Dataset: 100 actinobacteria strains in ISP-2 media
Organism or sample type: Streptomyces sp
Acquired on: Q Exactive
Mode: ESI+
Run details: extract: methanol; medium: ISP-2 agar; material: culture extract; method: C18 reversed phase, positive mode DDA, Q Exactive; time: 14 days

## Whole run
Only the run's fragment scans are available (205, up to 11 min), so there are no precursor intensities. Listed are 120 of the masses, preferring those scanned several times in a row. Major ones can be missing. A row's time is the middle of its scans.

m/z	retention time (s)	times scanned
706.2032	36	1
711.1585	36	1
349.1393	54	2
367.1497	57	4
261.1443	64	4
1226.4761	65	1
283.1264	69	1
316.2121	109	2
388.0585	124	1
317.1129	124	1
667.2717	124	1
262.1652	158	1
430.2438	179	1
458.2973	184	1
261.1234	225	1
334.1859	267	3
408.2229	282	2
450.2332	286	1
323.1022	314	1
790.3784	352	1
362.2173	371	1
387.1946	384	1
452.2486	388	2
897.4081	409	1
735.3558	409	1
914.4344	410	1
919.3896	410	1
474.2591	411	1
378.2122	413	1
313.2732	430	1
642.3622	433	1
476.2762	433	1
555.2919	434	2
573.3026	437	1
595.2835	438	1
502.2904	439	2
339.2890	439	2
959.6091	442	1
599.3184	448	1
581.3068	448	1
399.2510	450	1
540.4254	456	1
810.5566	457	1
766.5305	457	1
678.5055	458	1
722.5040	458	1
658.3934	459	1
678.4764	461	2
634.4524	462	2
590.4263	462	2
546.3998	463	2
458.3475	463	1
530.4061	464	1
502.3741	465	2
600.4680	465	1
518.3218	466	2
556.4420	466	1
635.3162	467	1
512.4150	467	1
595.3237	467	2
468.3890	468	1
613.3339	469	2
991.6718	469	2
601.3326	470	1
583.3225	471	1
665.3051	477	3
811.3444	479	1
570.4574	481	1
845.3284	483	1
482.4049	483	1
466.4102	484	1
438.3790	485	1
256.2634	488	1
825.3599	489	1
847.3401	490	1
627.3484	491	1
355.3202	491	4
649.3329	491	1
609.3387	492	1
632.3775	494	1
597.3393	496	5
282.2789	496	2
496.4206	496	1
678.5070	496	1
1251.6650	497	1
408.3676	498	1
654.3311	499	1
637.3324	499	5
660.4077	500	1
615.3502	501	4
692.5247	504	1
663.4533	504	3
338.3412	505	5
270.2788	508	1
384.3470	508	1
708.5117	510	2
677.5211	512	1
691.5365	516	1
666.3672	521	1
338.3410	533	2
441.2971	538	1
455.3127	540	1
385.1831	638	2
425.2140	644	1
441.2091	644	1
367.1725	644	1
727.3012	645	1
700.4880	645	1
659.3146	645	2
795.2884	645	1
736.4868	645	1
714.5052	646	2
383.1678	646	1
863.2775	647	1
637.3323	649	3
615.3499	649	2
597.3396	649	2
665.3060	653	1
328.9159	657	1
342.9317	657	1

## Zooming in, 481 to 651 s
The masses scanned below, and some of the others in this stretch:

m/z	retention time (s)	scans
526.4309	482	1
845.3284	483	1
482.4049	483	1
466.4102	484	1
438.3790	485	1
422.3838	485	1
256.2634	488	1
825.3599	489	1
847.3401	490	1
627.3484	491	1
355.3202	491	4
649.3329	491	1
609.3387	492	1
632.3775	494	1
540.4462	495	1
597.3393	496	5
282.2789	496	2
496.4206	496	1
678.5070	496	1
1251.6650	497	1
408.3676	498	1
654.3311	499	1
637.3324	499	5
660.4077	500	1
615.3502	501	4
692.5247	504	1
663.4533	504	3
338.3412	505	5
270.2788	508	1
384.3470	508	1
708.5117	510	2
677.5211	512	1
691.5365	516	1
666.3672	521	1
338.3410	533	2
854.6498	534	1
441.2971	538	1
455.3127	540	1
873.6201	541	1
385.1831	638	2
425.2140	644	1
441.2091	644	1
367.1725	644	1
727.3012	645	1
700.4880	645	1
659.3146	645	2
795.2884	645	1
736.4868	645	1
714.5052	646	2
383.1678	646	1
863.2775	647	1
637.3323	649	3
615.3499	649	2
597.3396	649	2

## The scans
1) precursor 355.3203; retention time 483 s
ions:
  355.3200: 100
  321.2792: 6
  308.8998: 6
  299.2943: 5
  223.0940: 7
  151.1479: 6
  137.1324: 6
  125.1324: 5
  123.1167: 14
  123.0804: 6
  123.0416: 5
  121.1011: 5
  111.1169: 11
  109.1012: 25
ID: Tentative formulas, best first: C22H43O3+ 0.52. Assuming C22H43O3+: fragments: 321.2792 C21H37O2+, 299.2943 C19H39O2+, 151.1479 C11H19+, 137.1324 C10H17+, 125.1324 C9H17+, 123.1167 C9H15+, 123.0804 C8H11O+, 121.1011 C9H13+, 111.1169 C8H15+, 109.1012 C8H13+.

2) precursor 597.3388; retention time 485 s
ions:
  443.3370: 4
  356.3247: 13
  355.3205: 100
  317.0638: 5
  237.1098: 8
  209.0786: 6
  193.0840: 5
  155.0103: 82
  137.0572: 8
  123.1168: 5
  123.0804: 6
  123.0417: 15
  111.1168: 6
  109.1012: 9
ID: Low-mass fragments fit 123.1168 C9H15+, 111.1168 C8H15+, 109.1012 C8H13+. Tentative formulas, best first: C33H50NaO8+ 0.15.

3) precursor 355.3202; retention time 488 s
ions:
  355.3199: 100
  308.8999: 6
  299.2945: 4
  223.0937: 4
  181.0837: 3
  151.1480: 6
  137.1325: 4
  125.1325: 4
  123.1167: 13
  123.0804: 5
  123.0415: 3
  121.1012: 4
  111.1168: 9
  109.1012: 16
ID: Low-mass fragments fit 151.1480 C11H19+, 137.1325 C10H17+, 125.1325 C9H17+, 123.1167 C9H15+, 121.1012 C9H13+, 111.1168 C8H15+, 109.1012 C8H13+. Tentative formulas, best first: C22H43O3+ 0.27.

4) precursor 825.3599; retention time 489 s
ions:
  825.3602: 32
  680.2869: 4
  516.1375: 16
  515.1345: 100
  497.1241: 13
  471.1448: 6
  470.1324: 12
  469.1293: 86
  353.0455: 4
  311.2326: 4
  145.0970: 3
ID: Best ion formula, uncertain: C44H59KNaO11+. Another ion of the same compound would help confirm this.

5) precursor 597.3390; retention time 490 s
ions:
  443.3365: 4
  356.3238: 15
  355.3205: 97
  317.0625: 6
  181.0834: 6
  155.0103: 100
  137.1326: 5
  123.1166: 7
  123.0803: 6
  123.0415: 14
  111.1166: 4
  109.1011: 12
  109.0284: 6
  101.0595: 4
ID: Tentatively the lipid LPI 19:0 (C28H55O12P, [M+H-H2O]+). Another ion of the same compound would help confirm this.
Annotated peaks: 109.0284: C6H5O2+; 109.1011: C8H13+; 123.0803: C8H11O+; 123.1166: C9H15+; 137.1326: C10H17+; 155.0103: C3H8O5P+; 317.0625: C9H18O10P+; 355.3205: C22H43O3+

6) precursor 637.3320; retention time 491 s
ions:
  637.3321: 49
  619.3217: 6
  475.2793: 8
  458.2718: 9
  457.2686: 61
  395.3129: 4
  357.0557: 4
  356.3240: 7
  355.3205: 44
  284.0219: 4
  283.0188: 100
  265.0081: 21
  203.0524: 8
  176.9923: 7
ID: Likely formula C28H55O12P ([M+Na]+, ion C28H55NaO12P+). Likely class: Glycerophospholipids.
Annotated peaks: 176.9923: C3H7NaO5P+; 203.0524: C6H12NaO6+; 265.0081: C6H11NaO8P+; 283.0188: C6H13NaO9P+; 355.3205: C22H43O3+; 395.3129: C22H44NaO4+; 457.2686: C22H43NaO6P+ (C6H12O6 lost); 475.2793: C22H45NaO7P+ (C6H10O5 lost); 619.3217: C28H53NaO11P+ (H2O lost); 637.3321: precursor

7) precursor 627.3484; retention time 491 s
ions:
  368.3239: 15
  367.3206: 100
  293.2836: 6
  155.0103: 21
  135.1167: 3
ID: Tentatively the lipid LPI 20:1 (C29H55O12P, [M+H]+).
Annotated peaks: 155.0103: C3H8O5P+; 293.2836: C20H37O+; 367.3206: C23H43O3+

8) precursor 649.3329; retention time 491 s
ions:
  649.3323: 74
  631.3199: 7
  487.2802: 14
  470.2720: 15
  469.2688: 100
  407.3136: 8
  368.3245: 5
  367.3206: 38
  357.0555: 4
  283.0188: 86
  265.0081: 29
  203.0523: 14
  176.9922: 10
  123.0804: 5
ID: Elutes with scan 7, and the two masses fit one molecule, C29H55O12P, as [M+H]+ there and [M+Na]+ here. Tentatively the lipid LPI 20:1 (C29H55O12P, [M+Na]+).
Annotated peaks: 123.0804: C8H11O+; 176.9922: C3H7NaO5P+; 203.0523: C6H12NaO6+; 265.0081: C6H11NaO8P+; 283.0188: C6H13NaO9P+; 367.3206: C23H43O3+; 469.2688: C23H43NaO6P+ (C6H12O6 lost); 487.2802: C23H45NaO7P+ (C6H10O5 lost); 631.3199: C29H53NaO11P+ (H2O lost); 649.3323: precursor

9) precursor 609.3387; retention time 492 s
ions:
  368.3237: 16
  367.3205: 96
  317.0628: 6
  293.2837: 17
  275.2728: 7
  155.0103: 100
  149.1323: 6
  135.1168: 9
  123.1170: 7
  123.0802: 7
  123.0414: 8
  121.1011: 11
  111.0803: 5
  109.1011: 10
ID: Comes out with scan 7, and the two masses fit one molecule, C29H55O12P, as [M+H]+ there and [M+H-H2O]+ here. Tentatively the lipid LPI 20:1 (C29H55O12P, [M+H-H2O]+). Another ion of the same compound would help confirm this.
Annotated peaks: 109.1011: C8H13+; 111.0803: C7H11O+; 121.1011: C9H13+; 123.0802: C8H11O+; 123.1170: C9H15+; 135.1168: C10H15+; 149.1323: C11H17+; 155.0103: C3H8O5P+; 275.2728: C20H35+; 293.2837: C20H37O+; 317.0628: C9H18O10P+; 367.3205: C23H43O3+

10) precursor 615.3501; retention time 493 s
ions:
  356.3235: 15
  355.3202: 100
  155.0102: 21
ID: Comes out with scan 6, and the two masses fit one molecule, C28H55O12P, as [M+Na]+ there and [M+H]+ here. Tentatively the lipid LPI 19:0 (C28H55O12P, [M+H]+).
Annotated peaks: 155.0102: C3H8O5P+; 355.3202: C22H43O3+

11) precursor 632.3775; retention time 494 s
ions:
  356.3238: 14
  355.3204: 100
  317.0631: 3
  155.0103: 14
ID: Elutes with scan 5, and together they fit one molecule, C28H55O12P, as [M+H-H2O]+ there and [M+NH4]+ here. Tentatively the lipid LPI 19:0 (C28H55O12P, [M+NH4]+).
Annotated peaks: 155.0103: C3H8O5P+; 355.3204: C22H43O3+

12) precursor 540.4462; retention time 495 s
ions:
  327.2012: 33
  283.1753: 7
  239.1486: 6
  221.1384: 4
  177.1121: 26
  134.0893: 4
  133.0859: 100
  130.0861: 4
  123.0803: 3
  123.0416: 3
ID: [M+NH4]+ of C28H58O8; a weak lead is CCCCCCCCCCCCCCOCCOCCOCCOCCOCCOCCOCCO or something close to it. Likely class: Organooxygen compounds.
Annotated peaks: 239.1486: C10H23O6+; 283.1753: C12H27O7+; 327.2012: C14H31O8+

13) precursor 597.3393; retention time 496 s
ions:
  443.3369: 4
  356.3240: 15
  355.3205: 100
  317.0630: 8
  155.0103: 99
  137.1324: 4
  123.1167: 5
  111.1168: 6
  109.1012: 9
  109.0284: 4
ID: Tentatively the lipid LPI 19:0 (C28H55O12P, [M+H-H2O]+). Another ion of the same compound would help confirm this.
Annotated peaks: 109.0284: C6H5O2+; 109.1012: C8H13+; 111.1168: C8H15+; 123.1167: C9H15+; 155.0103: C3H8O5P+; 317.0630: C9H18O10P+; 355.3205: C22H43O3+; 443.3369: C25H47O6+ (C3H7O5P lost)

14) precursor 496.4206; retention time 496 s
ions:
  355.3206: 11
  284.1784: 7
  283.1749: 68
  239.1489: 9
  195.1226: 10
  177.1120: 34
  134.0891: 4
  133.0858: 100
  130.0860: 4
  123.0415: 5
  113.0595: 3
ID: [M+NH4]+ of C26H54O7; a weak lead is 3,6,9,12,15,18-Hexaoxadotriacontan-1-ol, CCCCCCCCCCCCCCOCCOCCOCCOCCOCCOCCO or something close to it. Likely class: Organooxygen compounds.
Candidates for C26H54O7 [M+NH4]+, with the chance of each: 3,6,9,12,15,18-Hexaoxadotriacontan-1-ol, CCCCCCCCCCCCCCOCCOCCOCCOCCOCCOCCO 0.43; CCCCCCCCCCCCC(C)OCCOCCOCCOCCOCCOCCO (in silico) 0.07; none of these 0.50
Annotated peaks: 195.1226: C8H19O5+; 239.1489: C10H23O6+; 283.1749: C12H27O7+

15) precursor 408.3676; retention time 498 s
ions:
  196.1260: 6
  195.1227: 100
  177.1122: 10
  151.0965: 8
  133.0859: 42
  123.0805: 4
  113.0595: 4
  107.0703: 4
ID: [M+NH4]+ of C22H46O5; a weak lead is 2-[2-[2-(2-tetradecoxyethoxy)ethoxy]ethoxy]ethanol, CCCCCCCCCCCCCCOCCOCCOCCOCCO or something close to it. Likely class: Organooxygen compounds.
Candidates for C22H46O5 [M+NH4]+, with the chance of each: 2-[2-[2-(2-tetradecoxyethoxy)ethoxy]ethoxy]ethanol, CCCCCCCCCCCCCCOCCOCCOCCOCCO 0.48; none of these 0.52
Annotated peaks: 107.0703: C4H11O3+; 123.0805: C8H11O+; 151.0965: C6H15O4+; 195.1227: C8H19O5+

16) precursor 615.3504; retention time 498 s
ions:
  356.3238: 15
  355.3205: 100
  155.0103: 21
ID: Comes out with scan 6, and the two masses fit one molecule, C28H55O12P, as [M+Na]+ there and [M+H]+ here. Tentatively the lipid LPI 19:0 (C28H55O12P, [M+H]+).
Annotated peaks: 155.0103: C3H8O5P+; 355.3205: C22H43O3+

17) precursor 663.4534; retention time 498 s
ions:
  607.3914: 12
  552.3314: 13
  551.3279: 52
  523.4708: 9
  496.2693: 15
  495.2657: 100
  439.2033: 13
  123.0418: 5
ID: [M+H]+ of C42H63O4P. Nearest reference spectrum Tris(2,4-di-tert-butylphenyl)phosphate, CC(C)(C)c1cc(C(C)(C)C)ccc1OP(=O)(Oc1ccc(C(C)(C)C)cc1C(C)(C)C)Oc1ccc(C(C)(C)C)cc1C(C)(C)C; the fit is partial, so an isomer is as likely. Compound class: Organic acids and derivatives > Organic phosphoric acids and derivatives.
Annotated peaks: 439.2033: C26H32O4P+; 495.2657: C30H40O4P+ (C12H24 lost); 551.3279: C34H48O4P+ (C8H16 lost); 607.3914: C38H56O4P+ (C4H8 lost)

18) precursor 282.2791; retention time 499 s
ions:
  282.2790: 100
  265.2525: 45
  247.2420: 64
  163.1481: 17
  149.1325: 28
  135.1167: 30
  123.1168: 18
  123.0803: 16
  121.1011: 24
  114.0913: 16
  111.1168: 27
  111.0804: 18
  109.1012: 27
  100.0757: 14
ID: Tentatively the lipid FA 18:1 amide (C18H35NO, [M+H]+).
Annotated peaks: 100.0757: C5H10NO+ (C13H26 lost); 109.1012: C8H13+ (C10H23NO lost); 111.0804: C7H11O+ (C11H25N lost); 111.1168: C8H15+ (C10H21NO lost); 114.0913: C6H12NO+ (C12H24 lost); 121.1011: C9H13+; 123.0803: C8H11O+; 123.1168: C9H15+ (C9H21NO lost); 135.1167: C10H15+; 149.1325: C11H17+; 247.2420: C18H31+ (H2O + NH3 lost); 265.2525: C18H33O+ (NH3 lost); 282.2790: precursor

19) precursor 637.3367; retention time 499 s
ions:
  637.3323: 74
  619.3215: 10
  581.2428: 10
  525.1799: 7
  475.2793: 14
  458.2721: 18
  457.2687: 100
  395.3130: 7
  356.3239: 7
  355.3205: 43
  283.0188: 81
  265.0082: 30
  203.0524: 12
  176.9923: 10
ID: Elutes with scan 10, and together they fit one molecule, C28H55O12P, as [M+H]+ there and [M+Na]+ here. So this ion is probably C28H55NaO12P+.
Annotated peaks: 176.9923: C3H7NaO5P+; 203.0524: C6H12NaO6+; 265.0082: C6H11NaO8P+; 283.0188: C6H13NaO9P+; 355.3205: C22H43O3+; 395.3130: C22H44NaO4+; 457.2687: C22H43NaO6P+ (C6H12O6 lost); 475.2793: C22H45NaO7P+ (C6H10O5 lost); 619.3215: C28H53NaO11P+ (H2O lost); 637.3323: precursor

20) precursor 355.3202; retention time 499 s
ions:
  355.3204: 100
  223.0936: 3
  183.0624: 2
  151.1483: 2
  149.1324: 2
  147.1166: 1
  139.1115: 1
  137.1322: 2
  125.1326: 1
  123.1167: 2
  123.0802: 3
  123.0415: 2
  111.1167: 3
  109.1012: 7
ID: Low-mass fragments fit 151.1483 C11H19+, 149.1324 C11H17+, 147.1166 C11H15+, 137.1322 C10H17+, 125.1326 C9H17+, 123.1167 C9H15+, 111.1167 C8H15+, 109.1012 C8H13+.

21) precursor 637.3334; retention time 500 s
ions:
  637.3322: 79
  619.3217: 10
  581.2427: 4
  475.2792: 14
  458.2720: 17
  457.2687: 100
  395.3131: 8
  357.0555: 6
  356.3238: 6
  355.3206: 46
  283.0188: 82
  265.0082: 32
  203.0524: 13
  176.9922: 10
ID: Elutes with scan 10, and the two masses fit one molecule, C28H55O12P, as [M+H]+ there and [M+Na]+ here. So this ion is probably C28H55NaO12P+.
Annotated peaks: 176.9922: C3H7NaO5P+; 203.0524: C6H12NaO6+; 265.0082: C6H11NaO8P+; 283.0188: C6H13NaO9P+; 355.3206: C22H43O3+; 357.0555: C9H19NaO11P+; 395.3131: C22H44NaO4+; 457.2687: C22H43NaO6P+ (C6H12O6 lost); 475.2792: C22H45NaO7P+ (C6H10O5 lost); 619.3217: C28H53NaO11P+ (H2O lost); 637.3322: precursor

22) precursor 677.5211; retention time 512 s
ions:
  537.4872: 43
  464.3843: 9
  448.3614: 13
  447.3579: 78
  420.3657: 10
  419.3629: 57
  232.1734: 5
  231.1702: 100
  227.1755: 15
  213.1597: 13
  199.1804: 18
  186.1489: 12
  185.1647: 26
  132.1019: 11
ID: Tentative formulas, best first: C38H69N4O6+ 0.09.

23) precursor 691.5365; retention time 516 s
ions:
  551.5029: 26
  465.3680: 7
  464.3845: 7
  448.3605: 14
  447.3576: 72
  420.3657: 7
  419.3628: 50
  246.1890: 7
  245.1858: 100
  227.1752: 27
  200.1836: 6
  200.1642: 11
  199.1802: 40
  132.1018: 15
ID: Best ion formula, uncertain: C39H71N4O6+.
Annotated peaks: 132.1018: C6H14NO2+; 199.1802: C11H23N2O+; 200.1642: C11H22NO2+; 227.1752: C12H23N2O2+; 245.1858: C12H25N2O3+; 419.3628: C26H47N2O2+; 447.3576: C27H47N2O3+; 464.3845: C27H50N3O3+; 465.3680: C27H49N2O4+

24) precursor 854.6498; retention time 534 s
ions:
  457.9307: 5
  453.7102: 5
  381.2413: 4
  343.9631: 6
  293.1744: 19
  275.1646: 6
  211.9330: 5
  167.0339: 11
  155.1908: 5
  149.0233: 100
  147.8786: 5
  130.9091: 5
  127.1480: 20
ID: Best ion formula, uncertain: C52H88NO8+. Another ion of the same compound would help confirm this.
Annotated peaks: 127.1480: C9H19+; 149.0233: C8H5O3+; 167.0339: C8H7O4+; 275.1646: C17H23O3+; 293.1744: C17H25O4+; 381.2413: C25H33O3+

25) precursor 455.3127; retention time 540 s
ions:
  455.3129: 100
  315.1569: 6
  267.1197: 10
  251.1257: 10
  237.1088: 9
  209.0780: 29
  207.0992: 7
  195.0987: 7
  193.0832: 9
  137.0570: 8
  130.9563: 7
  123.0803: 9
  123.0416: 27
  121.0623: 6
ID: Best ion formula, uncertain: C27H44NaO4+. This scan alone may not settle the call.
Annotated peaks: 121.0623: C6H10NaO+; 123.0416: C5H8NaO2+; 123.0803: C8H11O+; 137.0570: C6H10NaO2+; 193.0832: C9H14NaO3+; 195.0987: C9H16NaO3+; 207.0992: C10H16NaO3+; 209.0780: C9H14NaO4+; 237.1088: C11H18NaO4+; 251.1257: C12H20NaO4+; 315.1569: C17H24NaO4+ (C10H20 lost); 455.3129: precursor

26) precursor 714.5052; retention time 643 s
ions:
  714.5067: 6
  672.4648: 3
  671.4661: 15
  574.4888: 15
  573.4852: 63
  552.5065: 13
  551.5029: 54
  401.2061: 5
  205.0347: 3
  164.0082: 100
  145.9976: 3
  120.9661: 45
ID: Tentatively the lipid PE 32:0 (C37H74NO8P, [M+Na]+).
Annotated peaks: 164.0082: C2H8NNaO4P+; 401.2061: C18H35NaO6P+; 573.4852: C35H66NaO4+ (C2H8NO4P lost); 671.4661: C35H69NaO8P+ (C2H5N lost); 714.5067: precursor

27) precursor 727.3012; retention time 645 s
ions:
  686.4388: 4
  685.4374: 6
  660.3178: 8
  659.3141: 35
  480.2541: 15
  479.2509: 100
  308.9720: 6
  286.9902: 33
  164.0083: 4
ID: Tentative formulas, best first: C36H47N4O10S+ 0.11.

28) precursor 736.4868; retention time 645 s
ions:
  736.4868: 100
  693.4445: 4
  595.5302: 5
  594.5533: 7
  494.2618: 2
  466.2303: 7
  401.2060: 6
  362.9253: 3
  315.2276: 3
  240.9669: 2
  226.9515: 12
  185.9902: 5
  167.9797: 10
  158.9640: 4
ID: Comes out with scan 26, and together they fit one molecule, C37H74NO8P, as [M+Na]+ there and [M+2Na-H]+ here. Without that clue: No confident match or formula.

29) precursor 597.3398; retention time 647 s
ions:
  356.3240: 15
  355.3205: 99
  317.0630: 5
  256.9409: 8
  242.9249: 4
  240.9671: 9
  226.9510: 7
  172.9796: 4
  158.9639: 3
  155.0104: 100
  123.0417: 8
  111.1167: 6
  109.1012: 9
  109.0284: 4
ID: Tentatively the lipid LPI 19:0 (C28H55O12P, [M+H-H2O]+). Another ion of the same compound would help confirm this.
Annotated peaks: 109.1012: C8H13+; 111.1167: C8H15+; 155.0104: C3H8O5P+; 317.0630: C9H18O10P+; 355.3205: C22H43O3+

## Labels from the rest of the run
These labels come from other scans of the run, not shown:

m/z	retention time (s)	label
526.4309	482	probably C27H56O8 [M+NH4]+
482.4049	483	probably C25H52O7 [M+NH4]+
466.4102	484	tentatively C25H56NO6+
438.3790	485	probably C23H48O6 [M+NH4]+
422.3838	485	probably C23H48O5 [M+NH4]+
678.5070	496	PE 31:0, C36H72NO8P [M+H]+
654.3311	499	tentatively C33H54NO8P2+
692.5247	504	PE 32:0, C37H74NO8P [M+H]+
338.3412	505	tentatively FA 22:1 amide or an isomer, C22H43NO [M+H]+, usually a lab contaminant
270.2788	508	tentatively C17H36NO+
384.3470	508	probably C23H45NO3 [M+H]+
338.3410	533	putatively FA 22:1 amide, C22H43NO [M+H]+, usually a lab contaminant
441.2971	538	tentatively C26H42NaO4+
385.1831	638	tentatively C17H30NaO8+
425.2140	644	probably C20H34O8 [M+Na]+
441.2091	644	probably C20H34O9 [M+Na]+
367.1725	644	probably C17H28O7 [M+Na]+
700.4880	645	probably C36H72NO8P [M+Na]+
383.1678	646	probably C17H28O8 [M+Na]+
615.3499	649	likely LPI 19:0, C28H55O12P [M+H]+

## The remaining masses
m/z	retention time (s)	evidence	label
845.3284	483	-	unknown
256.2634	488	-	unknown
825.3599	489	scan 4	tentatively C44H59KNaO11+
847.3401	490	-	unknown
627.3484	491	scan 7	tentatively LPI 20:1, C29H55O12P [M+H]+
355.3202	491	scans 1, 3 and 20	unknown
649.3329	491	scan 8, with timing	probably [M+Na]+ of the molecule that gives 627.3484 (tentatively LPI 20:1)
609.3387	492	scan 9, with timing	probably [M+H-H2O]+ of the molecule that gives 627.3484 (tentatively LPI 20:1)
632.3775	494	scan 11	tentatively LPI 19:0, C28H55O12P [M+NH4]+
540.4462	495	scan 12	tentatively CCCCCCCCCCCCCCOCCOCCOCCOCCOCCOCCOCCO or an isomer, C28H58O8 [M+NH4]+, usually a lab contaminant
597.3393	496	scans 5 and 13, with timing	probably [M+H-H2O]+ of the molecule that gives 632.3775 (tentatively LPI 19:0)
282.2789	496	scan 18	tentatively FA 18:1 amide, C18H35NO [M+H]+, usually a lab contaminant
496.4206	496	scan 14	tentatively 3,6,9,12,15,18-Hexaoxadotriacontan-1-ol or an isomer, C26H54O7 [M+NH4]+, usually a lab contaminant
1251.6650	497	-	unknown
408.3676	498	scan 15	tentatively 2-[2-[2-(2-tetradecoxyethoxy)ethoxy]ethoxy]ethanol or an isomer, C22H46O5 [M+NH4]+, usually a lab contaminant
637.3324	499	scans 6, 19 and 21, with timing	probably [M+Na]+ of the molecule that gives 615.3502 (tentatively LPI 19:0)
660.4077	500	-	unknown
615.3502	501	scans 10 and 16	tentatively LPI 19:0, C28H55O12P [M+H]+
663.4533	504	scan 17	tentatively Tris(2,4-di-tert-butylphenyl)phosphate or an isomer, C42H63O4P [M+H]+, usually a lab contaminant
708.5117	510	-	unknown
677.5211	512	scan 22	unknown
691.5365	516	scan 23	tentatively C39H71N4O6+
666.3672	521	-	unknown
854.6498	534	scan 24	tentatively C52H88NO8+
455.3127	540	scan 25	tentatively C27H44NaO4+
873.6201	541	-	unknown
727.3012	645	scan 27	unknown
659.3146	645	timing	probably [M+2Na-H]+ of the molecule that gives 615.3499 (likely LPI 19:0)
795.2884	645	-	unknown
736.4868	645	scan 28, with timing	probably [M+2Na-H]+ of the molecule that gives 714.5052 (tentatively PE 32:0)
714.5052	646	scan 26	tentatively PE 32:0, C37H74NO8P [M+Na]+
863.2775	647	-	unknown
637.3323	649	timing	probably [M+Na]+ of the molecule that gives 615.3499 (likely LPI 19:0)
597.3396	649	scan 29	tentatively LPI 19:0, C28H55O12P [M+H-H2O]+

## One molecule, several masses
- At 491 s, 3 masses probably come from one molecule, tentatively LPI 20:1 (C29H55O12P): 627.3484 [M+H]+, 649.3329 [M+Na]+ and 609.3387 [M+H-H2O]+.
- At 494 s, 2 masses probably come from one molecule, tentatively LPI 19:0 (C28H55O12P): 632.3775 [M+NH4]+ and 597.3393 [M+H-H2O]+.
- At 501 s, 2 masses probably come from one molecule, tentatively LPI 19:0 (C28H55O12P): 615.3502 [M+H]+ and 637.3324 [M+Na]+.
- At 646 s, 2 masses probably come from one molecule, tentatively PE 32:0 (C37H74NO8P): 714.5052 [M+Na]+ and 736.4868 [M+2Na-H]+.
- At 649 s, 3 masses probably come from one molecule, likely LPI 19:0 (C28H55O12P): 615.3499 [M+H]+, 637.3323 [M+Na]+ and 659.3146 [M+2Na-H]+.